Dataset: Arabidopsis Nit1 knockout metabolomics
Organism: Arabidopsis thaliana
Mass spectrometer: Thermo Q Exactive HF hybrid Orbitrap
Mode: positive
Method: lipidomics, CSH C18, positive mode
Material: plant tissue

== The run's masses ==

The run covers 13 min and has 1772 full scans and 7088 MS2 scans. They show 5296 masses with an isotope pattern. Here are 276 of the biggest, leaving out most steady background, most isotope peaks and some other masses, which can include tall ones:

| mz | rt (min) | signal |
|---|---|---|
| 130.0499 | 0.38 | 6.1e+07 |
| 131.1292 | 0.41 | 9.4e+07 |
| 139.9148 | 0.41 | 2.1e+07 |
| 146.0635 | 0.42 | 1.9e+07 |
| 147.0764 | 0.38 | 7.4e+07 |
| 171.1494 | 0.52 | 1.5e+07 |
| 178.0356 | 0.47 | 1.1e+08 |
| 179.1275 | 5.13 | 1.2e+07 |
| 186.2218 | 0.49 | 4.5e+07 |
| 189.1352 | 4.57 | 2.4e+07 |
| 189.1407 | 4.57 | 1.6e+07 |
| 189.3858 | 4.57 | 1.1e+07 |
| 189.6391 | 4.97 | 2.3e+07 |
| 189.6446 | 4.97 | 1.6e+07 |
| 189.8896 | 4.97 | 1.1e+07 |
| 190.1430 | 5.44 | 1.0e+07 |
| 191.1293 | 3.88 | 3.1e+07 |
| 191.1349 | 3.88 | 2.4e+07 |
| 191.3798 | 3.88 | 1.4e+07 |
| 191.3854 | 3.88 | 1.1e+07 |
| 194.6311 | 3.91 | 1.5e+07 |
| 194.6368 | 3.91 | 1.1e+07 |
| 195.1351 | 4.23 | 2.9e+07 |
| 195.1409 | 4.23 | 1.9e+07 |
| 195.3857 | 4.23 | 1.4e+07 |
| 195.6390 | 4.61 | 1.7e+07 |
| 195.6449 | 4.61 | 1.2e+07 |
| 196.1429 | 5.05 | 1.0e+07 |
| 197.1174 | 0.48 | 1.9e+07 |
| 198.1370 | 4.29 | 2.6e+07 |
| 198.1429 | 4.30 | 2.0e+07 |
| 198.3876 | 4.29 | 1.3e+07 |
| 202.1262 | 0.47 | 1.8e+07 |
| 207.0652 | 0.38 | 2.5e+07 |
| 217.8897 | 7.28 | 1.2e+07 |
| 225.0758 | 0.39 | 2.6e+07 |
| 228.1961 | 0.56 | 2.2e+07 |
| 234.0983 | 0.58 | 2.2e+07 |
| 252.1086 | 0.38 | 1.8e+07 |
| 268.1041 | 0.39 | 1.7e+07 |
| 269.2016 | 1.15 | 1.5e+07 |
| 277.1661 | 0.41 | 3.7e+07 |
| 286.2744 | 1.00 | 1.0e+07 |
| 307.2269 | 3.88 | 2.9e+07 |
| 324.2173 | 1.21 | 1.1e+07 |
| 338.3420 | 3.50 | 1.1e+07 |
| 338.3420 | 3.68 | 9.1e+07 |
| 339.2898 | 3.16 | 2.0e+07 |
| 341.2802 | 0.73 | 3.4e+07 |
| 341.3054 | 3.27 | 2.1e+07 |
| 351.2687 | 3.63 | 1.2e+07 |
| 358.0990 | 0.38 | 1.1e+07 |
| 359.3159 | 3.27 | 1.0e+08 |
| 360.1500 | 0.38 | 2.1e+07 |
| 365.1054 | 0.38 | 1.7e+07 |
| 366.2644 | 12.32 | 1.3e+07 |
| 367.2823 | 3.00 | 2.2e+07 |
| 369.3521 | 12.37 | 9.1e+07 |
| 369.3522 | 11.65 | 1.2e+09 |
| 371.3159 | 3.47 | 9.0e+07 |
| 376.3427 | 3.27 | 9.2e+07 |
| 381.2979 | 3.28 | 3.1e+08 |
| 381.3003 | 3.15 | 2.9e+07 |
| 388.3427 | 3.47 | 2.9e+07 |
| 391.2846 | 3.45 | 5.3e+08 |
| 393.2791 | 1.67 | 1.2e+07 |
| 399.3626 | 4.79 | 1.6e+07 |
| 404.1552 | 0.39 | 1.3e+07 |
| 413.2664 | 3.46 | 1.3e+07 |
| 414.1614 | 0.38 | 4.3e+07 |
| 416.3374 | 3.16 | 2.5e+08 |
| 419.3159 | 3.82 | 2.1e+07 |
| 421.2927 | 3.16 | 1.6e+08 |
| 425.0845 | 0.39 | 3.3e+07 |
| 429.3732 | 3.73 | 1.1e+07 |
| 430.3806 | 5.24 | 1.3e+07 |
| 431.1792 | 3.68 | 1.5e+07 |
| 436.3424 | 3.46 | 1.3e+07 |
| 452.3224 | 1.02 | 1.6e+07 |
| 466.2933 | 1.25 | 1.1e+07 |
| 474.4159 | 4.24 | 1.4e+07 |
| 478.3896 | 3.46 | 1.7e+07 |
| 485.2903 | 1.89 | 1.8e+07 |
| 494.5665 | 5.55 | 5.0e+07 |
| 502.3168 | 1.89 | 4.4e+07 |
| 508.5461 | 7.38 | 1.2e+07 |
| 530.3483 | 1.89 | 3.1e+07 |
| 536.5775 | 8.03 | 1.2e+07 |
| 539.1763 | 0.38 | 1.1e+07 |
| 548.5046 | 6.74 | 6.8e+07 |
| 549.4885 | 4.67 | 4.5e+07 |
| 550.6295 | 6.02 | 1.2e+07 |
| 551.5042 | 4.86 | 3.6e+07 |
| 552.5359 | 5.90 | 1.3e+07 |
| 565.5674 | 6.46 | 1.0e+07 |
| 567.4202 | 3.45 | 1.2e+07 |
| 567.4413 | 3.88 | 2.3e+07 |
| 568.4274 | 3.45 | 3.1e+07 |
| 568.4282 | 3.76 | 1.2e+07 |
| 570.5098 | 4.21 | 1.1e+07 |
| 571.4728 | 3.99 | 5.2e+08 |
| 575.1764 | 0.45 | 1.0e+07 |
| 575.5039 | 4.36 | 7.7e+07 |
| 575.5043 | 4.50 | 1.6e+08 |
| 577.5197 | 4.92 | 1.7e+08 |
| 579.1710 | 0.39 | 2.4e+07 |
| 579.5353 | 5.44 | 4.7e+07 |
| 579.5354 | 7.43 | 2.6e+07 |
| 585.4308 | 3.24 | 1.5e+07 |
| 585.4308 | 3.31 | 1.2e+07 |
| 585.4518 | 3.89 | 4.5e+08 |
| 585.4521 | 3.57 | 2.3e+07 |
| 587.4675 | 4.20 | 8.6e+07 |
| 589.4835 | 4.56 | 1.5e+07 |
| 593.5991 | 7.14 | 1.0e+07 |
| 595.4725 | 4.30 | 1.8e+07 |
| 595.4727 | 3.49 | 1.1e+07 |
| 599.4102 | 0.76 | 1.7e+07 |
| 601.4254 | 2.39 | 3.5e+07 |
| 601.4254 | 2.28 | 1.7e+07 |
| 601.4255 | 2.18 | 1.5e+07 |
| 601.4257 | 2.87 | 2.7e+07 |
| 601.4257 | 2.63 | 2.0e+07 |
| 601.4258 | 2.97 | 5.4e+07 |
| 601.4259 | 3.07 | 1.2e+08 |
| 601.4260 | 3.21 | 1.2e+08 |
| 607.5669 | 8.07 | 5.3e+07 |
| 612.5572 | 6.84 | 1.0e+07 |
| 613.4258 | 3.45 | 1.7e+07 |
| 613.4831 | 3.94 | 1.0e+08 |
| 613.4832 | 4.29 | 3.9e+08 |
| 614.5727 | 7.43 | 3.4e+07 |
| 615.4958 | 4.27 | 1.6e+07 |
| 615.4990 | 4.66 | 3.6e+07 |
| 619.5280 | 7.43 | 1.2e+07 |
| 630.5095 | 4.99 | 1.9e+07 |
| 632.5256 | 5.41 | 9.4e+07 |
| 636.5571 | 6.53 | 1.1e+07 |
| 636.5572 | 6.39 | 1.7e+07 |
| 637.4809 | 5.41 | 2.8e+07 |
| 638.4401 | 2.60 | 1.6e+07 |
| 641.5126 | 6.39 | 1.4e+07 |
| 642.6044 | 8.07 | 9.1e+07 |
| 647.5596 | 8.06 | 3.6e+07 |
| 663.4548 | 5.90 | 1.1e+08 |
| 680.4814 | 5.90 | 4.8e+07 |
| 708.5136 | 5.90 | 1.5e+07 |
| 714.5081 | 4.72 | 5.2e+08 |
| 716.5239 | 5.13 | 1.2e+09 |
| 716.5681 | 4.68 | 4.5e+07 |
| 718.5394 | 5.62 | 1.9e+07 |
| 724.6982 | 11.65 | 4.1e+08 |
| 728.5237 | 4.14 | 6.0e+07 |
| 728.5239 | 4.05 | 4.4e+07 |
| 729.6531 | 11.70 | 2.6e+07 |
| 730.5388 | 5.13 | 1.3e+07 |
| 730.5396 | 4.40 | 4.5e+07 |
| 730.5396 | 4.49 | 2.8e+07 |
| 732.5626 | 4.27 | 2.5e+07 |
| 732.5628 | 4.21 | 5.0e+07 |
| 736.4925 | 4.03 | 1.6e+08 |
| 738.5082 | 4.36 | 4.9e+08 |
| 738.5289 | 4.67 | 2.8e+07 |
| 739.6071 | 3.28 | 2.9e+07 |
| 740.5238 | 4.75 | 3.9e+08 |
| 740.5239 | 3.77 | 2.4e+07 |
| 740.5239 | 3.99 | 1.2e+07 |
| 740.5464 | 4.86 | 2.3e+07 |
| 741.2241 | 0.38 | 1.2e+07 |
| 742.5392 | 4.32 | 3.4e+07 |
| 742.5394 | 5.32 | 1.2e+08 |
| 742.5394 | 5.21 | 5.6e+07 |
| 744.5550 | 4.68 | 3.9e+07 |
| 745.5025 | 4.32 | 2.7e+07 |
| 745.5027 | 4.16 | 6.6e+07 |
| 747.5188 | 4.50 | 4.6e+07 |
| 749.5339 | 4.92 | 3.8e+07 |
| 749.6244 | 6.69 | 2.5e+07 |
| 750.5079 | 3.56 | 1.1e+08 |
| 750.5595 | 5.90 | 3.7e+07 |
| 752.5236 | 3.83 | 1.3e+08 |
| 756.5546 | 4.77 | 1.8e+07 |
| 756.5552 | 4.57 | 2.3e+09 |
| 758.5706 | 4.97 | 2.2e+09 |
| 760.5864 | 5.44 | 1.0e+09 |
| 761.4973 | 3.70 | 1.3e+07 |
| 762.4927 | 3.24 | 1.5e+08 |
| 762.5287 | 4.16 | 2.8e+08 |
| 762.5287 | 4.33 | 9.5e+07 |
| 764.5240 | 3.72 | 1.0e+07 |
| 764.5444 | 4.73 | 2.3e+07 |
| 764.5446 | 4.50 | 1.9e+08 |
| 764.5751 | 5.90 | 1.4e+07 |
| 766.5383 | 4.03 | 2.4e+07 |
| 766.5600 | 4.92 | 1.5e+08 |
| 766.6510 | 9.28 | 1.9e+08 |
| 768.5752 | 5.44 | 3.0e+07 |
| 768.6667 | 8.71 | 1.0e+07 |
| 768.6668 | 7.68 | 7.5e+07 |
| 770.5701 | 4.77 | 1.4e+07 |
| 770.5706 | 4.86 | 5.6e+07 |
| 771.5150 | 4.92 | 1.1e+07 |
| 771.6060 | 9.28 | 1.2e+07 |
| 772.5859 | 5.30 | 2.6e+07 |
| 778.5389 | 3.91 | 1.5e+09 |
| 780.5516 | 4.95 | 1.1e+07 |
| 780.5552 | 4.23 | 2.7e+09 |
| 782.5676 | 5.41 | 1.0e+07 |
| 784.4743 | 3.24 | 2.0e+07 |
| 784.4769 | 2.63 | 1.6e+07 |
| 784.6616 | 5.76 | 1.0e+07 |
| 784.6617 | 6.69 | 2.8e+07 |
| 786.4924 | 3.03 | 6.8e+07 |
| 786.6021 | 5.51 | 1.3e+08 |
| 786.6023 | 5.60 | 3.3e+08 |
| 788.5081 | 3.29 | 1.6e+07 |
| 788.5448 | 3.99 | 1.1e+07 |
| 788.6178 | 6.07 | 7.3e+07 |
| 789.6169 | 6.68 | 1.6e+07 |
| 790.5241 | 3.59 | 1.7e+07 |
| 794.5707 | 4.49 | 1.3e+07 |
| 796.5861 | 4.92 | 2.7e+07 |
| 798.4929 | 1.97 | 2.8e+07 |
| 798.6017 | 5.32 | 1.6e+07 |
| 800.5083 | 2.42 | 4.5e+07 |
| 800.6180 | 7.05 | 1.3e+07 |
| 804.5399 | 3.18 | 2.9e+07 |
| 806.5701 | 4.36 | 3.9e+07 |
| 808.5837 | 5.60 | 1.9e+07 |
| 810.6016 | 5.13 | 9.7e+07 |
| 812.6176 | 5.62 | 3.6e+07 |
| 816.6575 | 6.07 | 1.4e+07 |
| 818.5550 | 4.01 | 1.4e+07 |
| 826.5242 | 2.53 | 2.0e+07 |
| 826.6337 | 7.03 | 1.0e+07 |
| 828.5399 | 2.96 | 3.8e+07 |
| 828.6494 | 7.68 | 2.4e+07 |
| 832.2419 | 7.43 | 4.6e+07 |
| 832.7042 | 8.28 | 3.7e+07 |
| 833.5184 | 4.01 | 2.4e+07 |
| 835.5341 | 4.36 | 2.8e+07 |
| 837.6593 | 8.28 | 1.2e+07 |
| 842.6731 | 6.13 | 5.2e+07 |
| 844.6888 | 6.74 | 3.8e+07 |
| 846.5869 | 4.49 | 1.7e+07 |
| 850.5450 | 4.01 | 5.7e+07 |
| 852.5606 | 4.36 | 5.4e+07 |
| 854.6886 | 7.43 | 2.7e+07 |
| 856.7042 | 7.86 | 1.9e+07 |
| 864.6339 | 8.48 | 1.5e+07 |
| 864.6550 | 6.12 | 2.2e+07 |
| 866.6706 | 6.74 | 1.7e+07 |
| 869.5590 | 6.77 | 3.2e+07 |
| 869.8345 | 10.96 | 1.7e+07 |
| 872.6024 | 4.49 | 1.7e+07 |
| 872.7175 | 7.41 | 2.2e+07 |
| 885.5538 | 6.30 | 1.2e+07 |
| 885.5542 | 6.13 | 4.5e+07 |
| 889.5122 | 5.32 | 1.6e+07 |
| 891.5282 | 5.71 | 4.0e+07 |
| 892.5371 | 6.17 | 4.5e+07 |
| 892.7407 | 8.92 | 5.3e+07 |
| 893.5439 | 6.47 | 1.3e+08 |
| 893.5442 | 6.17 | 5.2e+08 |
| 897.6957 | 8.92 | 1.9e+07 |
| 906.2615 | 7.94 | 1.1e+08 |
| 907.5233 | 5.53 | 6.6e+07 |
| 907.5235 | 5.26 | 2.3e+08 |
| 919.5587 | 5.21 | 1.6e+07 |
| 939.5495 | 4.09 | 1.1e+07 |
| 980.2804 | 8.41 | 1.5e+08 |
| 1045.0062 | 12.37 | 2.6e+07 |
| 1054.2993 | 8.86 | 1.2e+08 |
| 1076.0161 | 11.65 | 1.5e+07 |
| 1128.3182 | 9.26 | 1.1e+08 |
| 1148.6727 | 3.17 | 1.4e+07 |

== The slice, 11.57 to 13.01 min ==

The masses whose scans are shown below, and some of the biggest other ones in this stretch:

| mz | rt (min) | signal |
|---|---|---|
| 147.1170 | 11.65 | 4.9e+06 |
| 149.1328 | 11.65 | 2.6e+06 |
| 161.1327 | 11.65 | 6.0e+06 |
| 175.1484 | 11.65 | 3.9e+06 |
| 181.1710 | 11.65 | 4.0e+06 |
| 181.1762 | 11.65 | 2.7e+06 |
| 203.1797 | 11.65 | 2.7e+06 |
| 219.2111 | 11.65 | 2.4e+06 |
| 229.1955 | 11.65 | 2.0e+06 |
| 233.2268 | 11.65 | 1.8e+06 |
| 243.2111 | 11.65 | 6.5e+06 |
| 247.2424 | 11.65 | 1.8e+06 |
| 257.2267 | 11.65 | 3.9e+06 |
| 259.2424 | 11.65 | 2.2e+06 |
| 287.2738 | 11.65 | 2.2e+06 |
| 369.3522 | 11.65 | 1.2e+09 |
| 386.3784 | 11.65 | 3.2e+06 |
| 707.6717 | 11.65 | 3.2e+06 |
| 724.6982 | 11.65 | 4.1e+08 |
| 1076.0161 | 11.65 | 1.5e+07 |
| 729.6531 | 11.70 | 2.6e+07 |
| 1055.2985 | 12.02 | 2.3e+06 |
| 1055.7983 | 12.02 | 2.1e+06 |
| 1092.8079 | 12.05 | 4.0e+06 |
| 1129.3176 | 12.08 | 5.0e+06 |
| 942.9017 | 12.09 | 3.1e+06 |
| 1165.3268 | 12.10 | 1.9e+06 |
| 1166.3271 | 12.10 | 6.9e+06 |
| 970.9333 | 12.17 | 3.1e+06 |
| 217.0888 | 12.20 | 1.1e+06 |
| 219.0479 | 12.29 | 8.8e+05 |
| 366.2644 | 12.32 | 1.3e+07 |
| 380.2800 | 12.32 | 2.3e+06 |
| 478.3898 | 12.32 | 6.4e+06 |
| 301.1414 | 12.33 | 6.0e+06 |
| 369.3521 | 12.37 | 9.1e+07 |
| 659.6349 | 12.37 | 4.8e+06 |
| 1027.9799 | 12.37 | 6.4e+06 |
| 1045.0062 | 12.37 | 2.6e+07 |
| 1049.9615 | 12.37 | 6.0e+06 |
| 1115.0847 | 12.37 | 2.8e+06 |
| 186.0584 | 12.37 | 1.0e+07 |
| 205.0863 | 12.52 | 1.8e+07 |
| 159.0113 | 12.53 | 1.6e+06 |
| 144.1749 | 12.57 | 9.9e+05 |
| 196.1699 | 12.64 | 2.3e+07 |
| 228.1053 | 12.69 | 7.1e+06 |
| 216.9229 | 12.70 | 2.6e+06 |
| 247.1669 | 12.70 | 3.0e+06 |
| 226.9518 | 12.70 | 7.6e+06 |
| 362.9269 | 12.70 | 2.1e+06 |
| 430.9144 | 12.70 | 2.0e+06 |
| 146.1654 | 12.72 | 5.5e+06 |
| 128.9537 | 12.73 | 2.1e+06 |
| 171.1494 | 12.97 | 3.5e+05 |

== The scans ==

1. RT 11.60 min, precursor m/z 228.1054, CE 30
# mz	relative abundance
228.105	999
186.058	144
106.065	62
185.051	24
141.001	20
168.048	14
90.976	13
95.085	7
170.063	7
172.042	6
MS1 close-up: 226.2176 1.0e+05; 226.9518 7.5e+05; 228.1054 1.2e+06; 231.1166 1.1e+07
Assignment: Losses from the precursor: C3H6 to 186.058. Formula candidates: C11H18NO2S+, score 0.86. The first would be C11H17NO2S as [M+H]+. Assuming C11H18NO2S+: assigned product ions: 186.058 C8H12NO2S+, 172.042 C7H10NO2S+, 170.063 C8H12NOS+, 168.048 C8H10NOS+, 141.001 C6H5O2S+, 106.065 C7H8N+, 95.085 C7H11+. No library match.

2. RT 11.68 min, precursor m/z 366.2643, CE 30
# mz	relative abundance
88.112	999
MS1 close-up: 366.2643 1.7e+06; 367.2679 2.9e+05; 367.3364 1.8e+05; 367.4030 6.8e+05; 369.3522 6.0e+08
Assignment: Best ion formula, uncertain: C21H36NO4+.
Ranked candidates for C21H32O4 [M+NH4]+:
- CC(=O)C1(O)CCC2C3CCC4CC(O)CCC4(C)C3C(=O)CC21C (0.13)
- other (0.87)
Peak assignments:
- 88.112: C5H14N+

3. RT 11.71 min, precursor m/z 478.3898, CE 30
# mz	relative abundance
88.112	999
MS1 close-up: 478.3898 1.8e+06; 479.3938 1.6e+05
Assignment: The ion is C29H52NO4+. This scan alone may not settle the call.
Peak assignments:
- 88.112: C5H14N+

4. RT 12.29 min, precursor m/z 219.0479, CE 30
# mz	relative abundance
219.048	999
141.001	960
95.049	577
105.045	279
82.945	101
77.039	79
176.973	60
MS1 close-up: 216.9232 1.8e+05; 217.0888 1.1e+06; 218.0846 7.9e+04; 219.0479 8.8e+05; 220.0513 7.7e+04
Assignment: Ion C12H11O2S+, likely [M+H]+ of C12H10O2S; structure open.
Ranked candidates for C12H10O2S [M+H]+:
- Diphenylsulfone, O=S(=O)(c1ccccc1)c1ccccc1 (0.44)
- other (0.56)
Peak assignments:
- 219.048: precursor
- 141.001: C6H5O2S+
- 95.049: C6H7O+
- 77.039: C6H5+

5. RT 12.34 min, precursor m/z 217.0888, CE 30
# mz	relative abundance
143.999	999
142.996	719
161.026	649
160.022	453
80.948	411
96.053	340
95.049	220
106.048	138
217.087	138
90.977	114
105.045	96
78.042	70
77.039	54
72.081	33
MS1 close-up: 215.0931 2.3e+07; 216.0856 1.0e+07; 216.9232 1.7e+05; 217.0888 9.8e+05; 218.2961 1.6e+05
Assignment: Losses from the precursor: C4H8 to 161.026. By mass alone: 95.049 C6H7O+. Formula: undetermined. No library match.

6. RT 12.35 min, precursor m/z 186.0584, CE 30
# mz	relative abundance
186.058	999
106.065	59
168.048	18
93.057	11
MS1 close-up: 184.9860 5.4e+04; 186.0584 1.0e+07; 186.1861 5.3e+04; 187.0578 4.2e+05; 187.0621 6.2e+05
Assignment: Best ion formula, uncertain: C8H12NO2S+. The call may need more than this one scan.
Peak assignments:
- 186.058: precursor
- 168.048: C8H10NOS+
- 106.065: C7H8N+
- 93.057: C6H7N+•

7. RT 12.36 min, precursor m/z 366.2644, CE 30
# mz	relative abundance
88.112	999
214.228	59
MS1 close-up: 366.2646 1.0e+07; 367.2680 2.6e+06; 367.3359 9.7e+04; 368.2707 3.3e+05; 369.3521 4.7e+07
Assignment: The ion is C21H36NO4+. This scan alone may not settle the call.
Peak assignments:
- 88.112: C5H14N+

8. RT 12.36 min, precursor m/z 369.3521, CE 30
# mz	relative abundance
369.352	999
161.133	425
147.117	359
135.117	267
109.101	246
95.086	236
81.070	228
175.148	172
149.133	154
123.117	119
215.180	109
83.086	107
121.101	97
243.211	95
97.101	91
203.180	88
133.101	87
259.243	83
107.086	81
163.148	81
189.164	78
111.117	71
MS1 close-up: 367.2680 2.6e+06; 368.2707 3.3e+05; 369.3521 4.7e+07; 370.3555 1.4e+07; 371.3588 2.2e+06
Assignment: The ion is C27H45+.
Peak assignments:
- 369.352: precursor
- 259.243: C19H31+
- 243.211: C18H27+
- 215.180: C16H23+
- 203.180: C15H23+
- 189.164: C14H21+
- 175.148: C13H19+
- 163.148: C12H19+
- 161.133: C12H17+
- 149.133: C11H17+
- 147.117: C11H15+
- 135.117: C10H15+
- 133.101: C10H13+
- 123.117: C9H15+
- 121.101: C9H13+
- 111.117: C8H15+
- 109.101: C8H13+
- 107.086: C8H11+
- 97.101: C7H13+
- 95.086: C7H11+
- 83.086: C6H11+
- 81.070: C6H9+

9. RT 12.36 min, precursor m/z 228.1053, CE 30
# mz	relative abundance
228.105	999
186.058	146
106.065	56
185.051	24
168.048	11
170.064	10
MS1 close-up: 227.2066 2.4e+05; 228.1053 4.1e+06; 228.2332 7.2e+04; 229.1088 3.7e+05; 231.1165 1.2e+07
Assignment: Losses from the precursor: C3H6 to 186.058. Formula candidates: C11H18NO2S+, score 0.82. The first would be C11H17NO2S as [M+H]+. Assuming C11H18NO2S+: assigned ions: 186.058 C8H12NO2S+, 170.064 C8H12NOS+, 168.048 C8H10NOS+, 106.065 C7H8N+. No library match.

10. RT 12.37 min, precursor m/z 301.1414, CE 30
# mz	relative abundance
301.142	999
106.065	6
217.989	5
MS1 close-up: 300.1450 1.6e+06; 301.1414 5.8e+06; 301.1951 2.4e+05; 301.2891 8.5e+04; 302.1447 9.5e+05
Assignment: The ion is C16H22NaO4+. Another ion of the same compound would help confirm this.

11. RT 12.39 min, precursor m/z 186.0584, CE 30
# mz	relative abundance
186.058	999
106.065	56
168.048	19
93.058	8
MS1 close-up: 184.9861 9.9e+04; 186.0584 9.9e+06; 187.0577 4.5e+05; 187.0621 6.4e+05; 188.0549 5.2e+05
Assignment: Best ion formula, uncertain: C8H12NO2S+. The call may need more than this one scan.
Peak assignments:
- 186.058: precursor
- 168.048: C8H10NOS+
- 106.065: C7H8N+
- 93.058: C6H7N+•

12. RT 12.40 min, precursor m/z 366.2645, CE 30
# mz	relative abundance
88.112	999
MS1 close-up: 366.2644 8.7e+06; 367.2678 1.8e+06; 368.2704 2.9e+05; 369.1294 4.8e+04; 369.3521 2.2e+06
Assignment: The ion is C21H36NO4+. This scan alone may not settle the call.
Peak assignments:
- 88.112: C5H14N+

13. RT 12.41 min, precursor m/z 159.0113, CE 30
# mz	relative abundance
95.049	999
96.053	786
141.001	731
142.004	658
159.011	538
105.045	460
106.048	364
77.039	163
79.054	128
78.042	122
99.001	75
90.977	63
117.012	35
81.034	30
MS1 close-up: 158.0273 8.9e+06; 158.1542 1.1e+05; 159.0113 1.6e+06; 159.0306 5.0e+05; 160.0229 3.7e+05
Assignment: [M+H]+ of C6H6O3S: Benzenesulfonic acid, O=S(=O)(O)c1ccccc1.

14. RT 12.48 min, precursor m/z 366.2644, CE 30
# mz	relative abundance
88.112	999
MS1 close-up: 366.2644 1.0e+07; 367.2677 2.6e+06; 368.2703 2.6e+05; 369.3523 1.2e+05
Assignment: The ion is C21H36NO4+.
Peak assignments:
- 88.112: C5H14N+

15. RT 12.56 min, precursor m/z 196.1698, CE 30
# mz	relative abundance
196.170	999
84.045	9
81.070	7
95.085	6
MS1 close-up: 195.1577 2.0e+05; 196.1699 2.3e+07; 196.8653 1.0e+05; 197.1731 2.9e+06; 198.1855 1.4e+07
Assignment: The ion is C12H22NO+.
Peak assignments:
- 196.170: precursor
- 95.085: C7H11+
- 84.045: C4H6NO+
- 81.070: C6H9+

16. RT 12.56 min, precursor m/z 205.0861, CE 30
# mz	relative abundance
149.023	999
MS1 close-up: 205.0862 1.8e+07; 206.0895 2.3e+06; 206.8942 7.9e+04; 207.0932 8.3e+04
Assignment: The ion is C12H13O3+.
Ranked candidates:
- 4-acetyl-2-prop-2-enoxybenzaldehyde, C=CCOc1cc(C(C)=O)ccc1C=O as [M+H]+ (0.07)
- Monobutyl phthalate, CCCCOC(=O)c1ccccc1C(=O)O as [M+H-H2O]+ (0.03)
- other (0.90)
Peak assignments:
- 149.023: C8H5O3+

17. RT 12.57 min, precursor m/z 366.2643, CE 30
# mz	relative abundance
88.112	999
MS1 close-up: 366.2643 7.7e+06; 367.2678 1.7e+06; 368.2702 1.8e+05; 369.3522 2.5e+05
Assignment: The ion is C21H36NO4+.
Ranked candidates for C21H32O4 [M+NH4]+:
- CC(=O)C1(O)CCC2C3CCC4CC(O)CCC4(C)C3C(=O)CC21C (0.11)
- other (0.89)
Peak assignments:
- 88.112: C5H14N+

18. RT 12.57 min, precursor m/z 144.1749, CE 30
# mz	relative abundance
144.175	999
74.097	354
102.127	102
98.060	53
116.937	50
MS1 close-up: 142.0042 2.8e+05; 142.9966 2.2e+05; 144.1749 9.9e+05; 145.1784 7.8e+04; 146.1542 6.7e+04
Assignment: Ion C9H22N+, likely [M+H]+ of C9H21N; structure open.
Ranked candidates for C9H21N [M+H]+:
- Tripropylamine, CCCN(CCC)CCC (0.10)
- other (0.90)
Peak assignments:
- 144.175: precursor
- 102.127: C6H16N+
- 74.097: C4H12N+

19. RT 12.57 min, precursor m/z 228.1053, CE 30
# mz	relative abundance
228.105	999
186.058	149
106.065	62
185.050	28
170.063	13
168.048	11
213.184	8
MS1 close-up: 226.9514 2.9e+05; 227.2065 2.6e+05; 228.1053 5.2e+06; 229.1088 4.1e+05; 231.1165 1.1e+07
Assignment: Level 4: C11H17NO2S | [M+H]+.
Peak assignments:
- 228.105: precursor
- 186.058: C8H12NO2S+
- 185.050: C8H11NO2S+•
- 170.063: C8H12NOS+
- 168.048: C8H10NOS+
- 106.065: C7H8N+

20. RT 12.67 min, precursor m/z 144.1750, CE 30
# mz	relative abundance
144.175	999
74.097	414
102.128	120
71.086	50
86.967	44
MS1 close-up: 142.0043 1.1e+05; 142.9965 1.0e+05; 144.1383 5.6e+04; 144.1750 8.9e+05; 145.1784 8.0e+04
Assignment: Ion C9H22N+, likely [M+H]+ of C9H21N; structure open.
Peak assignments:
- 144.175: precursor
- 102.128: C6H16N+
- 74.097: C4H12N+
- 71.086: C5H11+

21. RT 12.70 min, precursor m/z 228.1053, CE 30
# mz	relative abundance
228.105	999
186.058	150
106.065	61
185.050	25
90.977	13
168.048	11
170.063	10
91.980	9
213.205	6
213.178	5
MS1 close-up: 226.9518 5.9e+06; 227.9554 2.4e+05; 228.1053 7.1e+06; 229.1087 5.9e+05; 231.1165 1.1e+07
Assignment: Ion C11H18NO2S+; neutral C11H17NO2S, RDBE 4; structure open.
Peak assignments:
- 228.105: precursor
- 186.058: C8H12NO2S+
- 185.050: C8H11NO2S+•
- 170.063: C8H12NOS+
- 168.048: C8H10NOS+
- 106.065: C7H8N+
- 91.980: CH2NO2S+

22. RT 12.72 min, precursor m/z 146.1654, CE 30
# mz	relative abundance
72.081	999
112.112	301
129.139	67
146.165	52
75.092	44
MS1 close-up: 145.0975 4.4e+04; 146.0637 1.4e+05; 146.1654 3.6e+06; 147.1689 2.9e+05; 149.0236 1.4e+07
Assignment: [M+H]+ of C7H19N3: spermidine, NCCCCNCCCN.
Ranked candidates for C7H19N3 [M+H]+:
- spermidine, NCCCCNCCCN (0.91)
- other (0.09)
Peak assignments:
- 146.165: precursor
- 129.139: C7H17N2+
- 75.092: C3H11N2+
- 72.081: C4H10N+ (*CCCCN)

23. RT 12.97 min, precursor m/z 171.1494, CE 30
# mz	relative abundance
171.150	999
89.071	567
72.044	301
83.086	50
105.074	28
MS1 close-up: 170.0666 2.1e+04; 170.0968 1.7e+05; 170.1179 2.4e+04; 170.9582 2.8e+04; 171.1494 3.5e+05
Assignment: Ion C9H19N2O+, likely [M+H]+ of C9H18N2O; structure open.
Ranked candidates for C9H18N2O [M+H]+:
- 3-Cyclohexyl-1,1-dimethylurea, CN(C)C(=O)NC1CCCCC1 (0.28)
- other (0.72)
Peak assignments:
- 171.150: precursor
- 89.071: C3H9N2O+
- 83.086: C6H11+
- 72.044: C3H6NO+

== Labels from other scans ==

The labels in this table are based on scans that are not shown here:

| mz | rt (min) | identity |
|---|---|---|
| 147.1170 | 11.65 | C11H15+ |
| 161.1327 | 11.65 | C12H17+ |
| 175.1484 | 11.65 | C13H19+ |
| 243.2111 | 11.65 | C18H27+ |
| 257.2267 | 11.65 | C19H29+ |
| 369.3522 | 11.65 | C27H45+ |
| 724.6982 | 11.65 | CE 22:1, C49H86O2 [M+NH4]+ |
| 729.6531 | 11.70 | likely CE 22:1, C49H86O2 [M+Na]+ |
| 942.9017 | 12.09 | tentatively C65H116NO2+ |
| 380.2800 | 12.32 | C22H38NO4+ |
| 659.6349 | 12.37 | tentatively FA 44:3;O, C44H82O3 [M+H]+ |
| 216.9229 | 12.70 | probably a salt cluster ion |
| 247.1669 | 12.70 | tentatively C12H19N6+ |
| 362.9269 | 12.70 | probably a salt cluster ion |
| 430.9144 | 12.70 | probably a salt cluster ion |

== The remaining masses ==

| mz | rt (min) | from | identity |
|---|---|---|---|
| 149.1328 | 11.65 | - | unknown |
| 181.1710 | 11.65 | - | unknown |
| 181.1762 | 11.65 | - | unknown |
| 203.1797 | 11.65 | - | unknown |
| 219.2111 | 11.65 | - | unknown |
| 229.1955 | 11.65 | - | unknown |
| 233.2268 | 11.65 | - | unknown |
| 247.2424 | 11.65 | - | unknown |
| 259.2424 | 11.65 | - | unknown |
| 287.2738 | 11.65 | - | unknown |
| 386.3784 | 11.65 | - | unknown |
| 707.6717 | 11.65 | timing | probably [M+H]+ of the molecule that gives 724.6982 (CE 22:1) |
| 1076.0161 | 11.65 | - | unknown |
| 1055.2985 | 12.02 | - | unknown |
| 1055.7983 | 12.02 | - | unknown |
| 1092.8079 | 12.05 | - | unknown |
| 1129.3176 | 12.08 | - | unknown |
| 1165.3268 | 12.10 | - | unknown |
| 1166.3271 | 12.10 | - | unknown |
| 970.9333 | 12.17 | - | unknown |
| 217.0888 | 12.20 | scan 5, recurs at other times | unknown (perhaps background, or a peak's tail) |
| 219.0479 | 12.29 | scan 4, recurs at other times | probably C12H10O2S [M+H]+ (perhaps background, or a peak's tail) |
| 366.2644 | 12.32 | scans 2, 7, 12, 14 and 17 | tentatively C21H36NO4+ |
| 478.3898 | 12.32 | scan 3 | probably C29H52NO4+ |
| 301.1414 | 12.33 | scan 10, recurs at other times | probably C16H22NaO4+ (perhaps background, or a peak's tail) |
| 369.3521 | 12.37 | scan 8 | C27H45+ |
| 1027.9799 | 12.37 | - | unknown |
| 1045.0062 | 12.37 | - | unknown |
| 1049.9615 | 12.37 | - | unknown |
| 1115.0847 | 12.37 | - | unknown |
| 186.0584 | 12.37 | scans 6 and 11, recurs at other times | tentatively C8H12NO2S+ (perhaps background, or a peak's tail) |
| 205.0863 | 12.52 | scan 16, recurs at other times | C12H13O3+ (perhaps background, or a peak's tail) |
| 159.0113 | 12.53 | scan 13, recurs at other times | likely Benzenesulfonic acid, C6H6O3S [M+H]+, usually a lab contaminant (perhaps background, or a peak's tail) |
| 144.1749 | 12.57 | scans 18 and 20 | probably C9H21N [M+H]+ |
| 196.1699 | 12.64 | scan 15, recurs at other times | C12H22NO+ (perhaps background, or a peak's tail) |
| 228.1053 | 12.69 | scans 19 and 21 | probably C11H17NO2S [M+H]+ |
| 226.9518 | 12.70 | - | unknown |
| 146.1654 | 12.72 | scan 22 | spermidine, C7H19N3 [M+H]+ |
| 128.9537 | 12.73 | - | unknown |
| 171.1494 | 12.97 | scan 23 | probably C9H18N2O [M+H]+ |

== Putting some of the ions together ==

- At 11.65 min, 2 masses probably come from one molecule, CE 22:1 (C49H86O2): 724.6982 [M+NH4]+ and 707.6717 [M+H]+.